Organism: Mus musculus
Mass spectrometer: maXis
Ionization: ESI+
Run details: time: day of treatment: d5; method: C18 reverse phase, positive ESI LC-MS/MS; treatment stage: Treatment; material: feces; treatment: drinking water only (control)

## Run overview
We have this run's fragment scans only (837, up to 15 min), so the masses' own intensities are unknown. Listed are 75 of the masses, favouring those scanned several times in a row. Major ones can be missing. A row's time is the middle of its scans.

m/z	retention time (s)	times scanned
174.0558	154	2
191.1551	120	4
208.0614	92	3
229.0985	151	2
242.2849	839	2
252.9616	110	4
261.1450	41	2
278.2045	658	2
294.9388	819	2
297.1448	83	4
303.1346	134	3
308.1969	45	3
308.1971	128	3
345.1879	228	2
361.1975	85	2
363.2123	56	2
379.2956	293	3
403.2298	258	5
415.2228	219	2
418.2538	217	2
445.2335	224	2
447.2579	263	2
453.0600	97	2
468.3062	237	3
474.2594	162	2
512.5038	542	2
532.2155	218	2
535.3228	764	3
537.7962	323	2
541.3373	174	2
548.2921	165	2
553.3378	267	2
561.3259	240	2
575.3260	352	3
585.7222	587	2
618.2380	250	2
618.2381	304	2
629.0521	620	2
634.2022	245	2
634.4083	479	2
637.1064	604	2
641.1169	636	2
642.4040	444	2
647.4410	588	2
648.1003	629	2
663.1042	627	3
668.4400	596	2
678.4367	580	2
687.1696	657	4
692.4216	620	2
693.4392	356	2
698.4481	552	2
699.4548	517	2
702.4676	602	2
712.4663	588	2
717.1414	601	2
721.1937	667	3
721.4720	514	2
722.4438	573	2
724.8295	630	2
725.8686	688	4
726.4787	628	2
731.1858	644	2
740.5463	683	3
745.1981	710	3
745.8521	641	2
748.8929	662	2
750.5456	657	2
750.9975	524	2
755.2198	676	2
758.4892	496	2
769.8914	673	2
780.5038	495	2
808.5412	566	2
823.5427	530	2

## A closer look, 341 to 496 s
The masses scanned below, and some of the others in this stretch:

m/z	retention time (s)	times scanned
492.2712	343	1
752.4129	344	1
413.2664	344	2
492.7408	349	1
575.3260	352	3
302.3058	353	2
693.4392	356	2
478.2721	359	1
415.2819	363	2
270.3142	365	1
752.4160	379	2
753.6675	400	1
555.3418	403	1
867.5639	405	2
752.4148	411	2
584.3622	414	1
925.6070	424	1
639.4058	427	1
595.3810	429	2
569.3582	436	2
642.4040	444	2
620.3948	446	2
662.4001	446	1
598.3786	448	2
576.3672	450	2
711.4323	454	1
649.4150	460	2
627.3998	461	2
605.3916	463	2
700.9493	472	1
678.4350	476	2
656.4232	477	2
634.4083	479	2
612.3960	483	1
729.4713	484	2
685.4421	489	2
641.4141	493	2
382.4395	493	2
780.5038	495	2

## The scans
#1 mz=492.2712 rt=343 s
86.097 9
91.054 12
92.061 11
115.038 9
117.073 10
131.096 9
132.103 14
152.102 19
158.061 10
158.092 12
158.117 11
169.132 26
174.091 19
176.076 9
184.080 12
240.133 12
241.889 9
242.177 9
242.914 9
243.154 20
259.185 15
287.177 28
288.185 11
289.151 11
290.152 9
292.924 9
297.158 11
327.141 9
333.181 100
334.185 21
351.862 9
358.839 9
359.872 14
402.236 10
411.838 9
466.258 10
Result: Small ions: 158.092 C6H12N3O2+, 132.103 C6H14NO2+, 115.038 C5H7O3+, 91.054 C7H7+, 86.097 C5H12N+.

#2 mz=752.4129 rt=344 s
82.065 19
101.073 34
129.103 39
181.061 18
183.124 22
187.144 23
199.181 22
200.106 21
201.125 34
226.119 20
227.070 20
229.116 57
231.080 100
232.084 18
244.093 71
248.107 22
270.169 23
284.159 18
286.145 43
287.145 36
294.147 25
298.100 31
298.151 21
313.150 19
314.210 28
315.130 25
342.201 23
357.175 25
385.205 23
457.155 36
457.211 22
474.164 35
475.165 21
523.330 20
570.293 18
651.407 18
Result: Small ions: 129.103 C6H13N2O+, 82.065 C5H8N+.

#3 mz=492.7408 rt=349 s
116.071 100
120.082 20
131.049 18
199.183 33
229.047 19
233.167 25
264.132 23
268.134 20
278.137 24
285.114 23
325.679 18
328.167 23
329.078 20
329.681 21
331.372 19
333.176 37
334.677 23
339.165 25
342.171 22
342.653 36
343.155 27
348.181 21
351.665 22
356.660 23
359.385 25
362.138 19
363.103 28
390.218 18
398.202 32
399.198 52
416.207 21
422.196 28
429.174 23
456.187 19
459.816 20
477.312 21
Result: Small ions: 120.082 C8H10N+, 116.071 C5H10NO2+. Commonly read as 120.082 (phenylalanine immonium), though other structures fit.

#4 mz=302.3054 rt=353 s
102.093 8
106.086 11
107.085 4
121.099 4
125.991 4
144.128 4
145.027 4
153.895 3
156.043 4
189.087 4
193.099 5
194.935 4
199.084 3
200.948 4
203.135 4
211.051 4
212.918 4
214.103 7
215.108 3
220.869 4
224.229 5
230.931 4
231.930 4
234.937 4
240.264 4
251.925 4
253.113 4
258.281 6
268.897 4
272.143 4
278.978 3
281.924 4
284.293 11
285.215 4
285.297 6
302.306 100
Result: The ion is C18H40NO2+.

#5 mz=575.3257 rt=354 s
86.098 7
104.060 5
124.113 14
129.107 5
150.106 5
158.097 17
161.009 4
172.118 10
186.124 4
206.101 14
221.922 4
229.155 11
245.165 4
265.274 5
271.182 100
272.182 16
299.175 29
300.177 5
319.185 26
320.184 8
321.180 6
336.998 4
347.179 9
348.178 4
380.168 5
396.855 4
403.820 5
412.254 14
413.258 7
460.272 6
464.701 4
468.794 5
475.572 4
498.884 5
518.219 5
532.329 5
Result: Small ions: 158.097 C11H12N+, 124.113 C8H14N+.

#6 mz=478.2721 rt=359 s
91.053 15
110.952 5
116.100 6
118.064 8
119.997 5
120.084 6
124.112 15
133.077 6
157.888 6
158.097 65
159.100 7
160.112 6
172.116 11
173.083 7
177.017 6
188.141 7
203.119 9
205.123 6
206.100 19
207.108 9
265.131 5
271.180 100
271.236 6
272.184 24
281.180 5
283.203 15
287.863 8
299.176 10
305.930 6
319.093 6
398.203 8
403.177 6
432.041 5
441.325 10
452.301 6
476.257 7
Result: Small ions: 160.112 C11H14N+, 158.097 C11H12N+, 124.112 C8H14N+, 91.053 C7H7+. Commonly read as 91.053 (benzyl or tropylium), though other structures fit.

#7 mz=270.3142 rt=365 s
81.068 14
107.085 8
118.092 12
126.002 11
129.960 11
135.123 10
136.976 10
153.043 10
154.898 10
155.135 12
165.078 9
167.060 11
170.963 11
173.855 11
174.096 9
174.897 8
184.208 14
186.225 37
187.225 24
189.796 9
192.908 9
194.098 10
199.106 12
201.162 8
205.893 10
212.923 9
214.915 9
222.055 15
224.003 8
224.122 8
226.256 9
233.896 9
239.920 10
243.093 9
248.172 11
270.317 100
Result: Tentative composition C18H40N+. A better scan would help confirm this. Much of the strong signal is not assigned to this ion.

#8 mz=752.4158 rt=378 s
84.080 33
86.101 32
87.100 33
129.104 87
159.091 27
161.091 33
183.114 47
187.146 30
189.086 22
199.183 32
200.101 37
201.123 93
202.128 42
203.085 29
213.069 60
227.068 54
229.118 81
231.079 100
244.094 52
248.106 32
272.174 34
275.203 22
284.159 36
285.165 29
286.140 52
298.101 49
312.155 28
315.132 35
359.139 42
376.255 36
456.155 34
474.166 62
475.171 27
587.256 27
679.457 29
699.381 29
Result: Small ions: 84.080 C5H10N+. Commonly read as 84.080 (lysine or pipecolate immonium), though other structures fit.

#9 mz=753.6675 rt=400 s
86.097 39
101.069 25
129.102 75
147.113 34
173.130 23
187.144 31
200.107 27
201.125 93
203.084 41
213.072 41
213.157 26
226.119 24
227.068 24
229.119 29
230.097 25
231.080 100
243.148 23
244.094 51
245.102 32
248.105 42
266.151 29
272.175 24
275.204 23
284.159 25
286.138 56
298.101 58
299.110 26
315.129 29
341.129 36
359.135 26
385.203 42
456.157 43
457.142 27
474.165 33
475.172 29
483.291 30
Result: Small ions: 86.097 C5H12N+. Commonly read as 86.097 (leucine or isoleucine immonium), though other structures fit.

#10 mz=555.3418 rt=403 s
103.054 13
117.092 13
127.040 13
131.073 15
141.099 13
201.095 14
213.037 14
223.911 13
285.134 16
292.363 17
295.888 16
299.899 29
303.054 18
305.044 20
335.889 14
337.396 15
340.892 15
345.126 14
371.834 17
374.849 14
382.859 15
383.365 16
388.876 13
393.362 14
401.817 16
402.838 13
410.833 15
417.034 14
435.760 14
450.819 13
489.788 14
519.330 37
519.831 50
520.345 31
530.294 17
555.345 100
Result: Small ions: 127.040 C6H7O3+, 103.054 C8H7+.

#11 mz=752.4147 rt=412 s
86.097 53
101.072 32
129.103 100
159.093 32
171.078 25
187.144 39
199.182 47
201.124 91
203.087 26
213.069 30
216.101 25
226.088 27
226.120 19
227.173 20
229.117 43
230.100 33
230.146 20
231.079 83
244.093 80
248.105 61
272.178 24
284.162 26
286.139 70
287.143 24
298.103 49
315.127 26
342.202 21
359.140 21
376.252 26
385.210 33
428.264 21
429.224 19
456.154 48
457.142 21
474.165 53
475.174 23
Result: Small ions: 129.103 C6H13N2O+, 101.072 C4H9N2O+, 86.097 C5H12N+. Commonly read as 86.097 (leucine or isoleucine immonium), though other structures fit.

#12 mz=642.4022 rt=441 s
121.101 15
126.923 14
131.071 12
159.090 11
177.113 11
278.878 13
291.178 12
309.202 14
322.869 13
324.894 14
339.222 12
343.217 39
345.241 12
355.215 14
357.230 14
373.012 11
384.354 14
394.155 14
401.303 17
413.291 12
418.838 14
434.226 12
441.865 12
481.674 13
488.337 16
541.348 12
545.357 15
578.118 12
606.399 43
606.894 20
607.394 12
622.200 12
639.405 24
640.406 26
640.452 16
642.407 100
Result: Small ions: 131.071 C6H11O3+, 121.101 C9H13+.

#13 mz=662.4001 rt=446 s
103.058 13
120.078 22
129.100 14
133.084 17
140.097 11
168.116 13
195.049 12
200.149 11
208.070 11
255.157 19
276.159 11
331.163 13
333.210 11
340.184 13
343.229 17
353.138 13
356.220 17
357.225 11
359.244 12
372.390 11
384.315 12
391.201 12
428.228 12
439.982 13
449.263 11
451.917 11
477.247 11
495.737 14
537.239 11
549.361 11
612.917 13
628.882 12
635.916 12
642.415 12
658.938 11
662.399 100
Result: Tentatively Enniatin B, CC(C)C1OC(=O)C(C(C)C)N(C)C(=O)C(C(C)C)OC(=O)C(C(C)C)N(C)C(=O)C(C(C)C)OC(=O)C(C(C)C)N(C)C1=O (C33H57N3O9, [M+Na]+). A better scan would help confirm this. Estimated probability 0.54.
Peaks: 662.399 precursor; 391.201 C21H29NO6+•; 384.315 C25H40N2O+•; 343.229 C22H31O3+; 340.184 C14H27N3NaO5+; 333.210 C23H27NO+•; 331.163 C16H24N2NaO4+; 276.159 C16H22NO3+; 255.157 C12H24NaO4+; 208.070 C7H11N3NaO3+
Structure candidates for C33H57N3O9 [M+Na]+, most likely first: Enniatin B, CC(C)C1OC(=O)C(C(C)C)N(C)C(=O)C(C(C)C)OC(=O)C(C(C)C)N(C)C(=O)C(C(C)C)OC(=O)C(C(C)C)N(C)C1=O 0.54; Cordycecin A, CC(C)CC1NC(=O)C(C(C)C)OC(=O)C(CC(C)C)NC(=O)C(C(C)C)OC(=O)C(CC(C)C)NC(=O)C(C(C)C)OC1=O 0.03; other 0.43

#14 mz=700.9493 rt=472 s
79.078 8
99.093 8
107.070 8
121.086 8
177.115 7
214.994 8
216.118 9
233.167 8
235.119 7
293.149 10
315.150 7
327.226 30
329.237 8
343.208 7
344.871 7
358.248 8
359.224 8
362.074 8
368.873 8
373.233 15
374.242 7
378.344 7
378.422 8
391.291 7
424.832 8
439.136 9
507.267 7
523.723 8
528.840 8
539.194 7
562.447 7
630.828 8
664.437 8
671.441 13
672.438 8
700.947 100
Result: Small ions: 121.086 C5H13O3+, 107.070 C4H11O3+.

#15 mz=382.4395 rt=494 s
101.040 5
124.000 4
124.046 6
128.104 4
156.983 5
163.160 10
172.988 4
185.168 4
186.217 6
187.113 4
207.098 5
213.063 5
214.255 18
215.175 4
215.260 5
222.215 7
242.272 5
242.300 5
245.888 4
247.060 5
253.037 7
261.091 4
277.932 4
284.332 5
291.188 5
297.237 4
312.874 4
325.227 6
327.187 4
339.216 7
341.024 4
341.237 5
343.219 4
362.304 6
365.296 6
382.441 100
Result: Tentative composition C26H56N+. A better scan would help confirm this.

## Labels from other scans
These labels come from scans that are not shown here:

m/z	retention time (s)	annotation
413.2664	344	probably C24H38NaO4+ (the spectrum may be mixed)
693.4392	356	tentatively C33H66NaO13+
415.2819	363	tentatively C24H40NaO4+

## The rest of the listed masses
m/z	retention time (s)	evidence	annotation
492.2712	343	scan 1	unlabelled
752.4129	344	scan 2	unlabelled
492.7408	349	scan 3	unlabelled
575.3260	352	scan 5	unlabelled
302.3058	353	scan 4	probably C18H40NO2+
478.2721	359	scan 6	unlabelled
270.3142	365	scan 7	tentatively C18H40N+ (the spectrum may be mixed)
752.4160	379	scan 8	unlabelled
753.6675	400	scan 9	unlabelled
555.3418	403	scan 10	unlabelled
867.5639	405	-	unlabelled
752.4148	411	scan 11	unlabelled
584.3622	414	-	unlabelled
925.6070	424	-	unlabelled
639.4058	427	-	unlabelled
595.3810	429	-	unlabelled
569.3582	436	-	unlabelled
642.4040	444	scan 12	unlabelled
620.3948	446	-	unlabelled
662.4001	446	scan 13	tentatively Enniatin B, C33H57N3O9 [M+Na]+
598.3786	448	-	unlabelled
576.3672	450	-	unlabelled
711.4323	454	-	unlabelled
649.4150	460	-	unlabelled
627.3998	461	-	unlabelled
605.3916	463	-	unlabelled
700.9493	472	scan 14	unlabelled
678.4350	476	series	likely an ethoxylated polymer, in a series with steps of C2H4O
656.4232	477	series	likely an ethoxylated polymer, in a series with steps of C2H4O
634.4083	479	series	likely an ethoxylated polymer, in a series with steps of C2H4O
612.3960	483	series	likely an ethoxylated polymer, in a series with steps of C2H4O
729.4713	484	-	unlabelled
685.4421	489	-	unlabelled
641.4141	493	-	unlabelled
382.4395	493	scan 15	tentatively C26H56N+
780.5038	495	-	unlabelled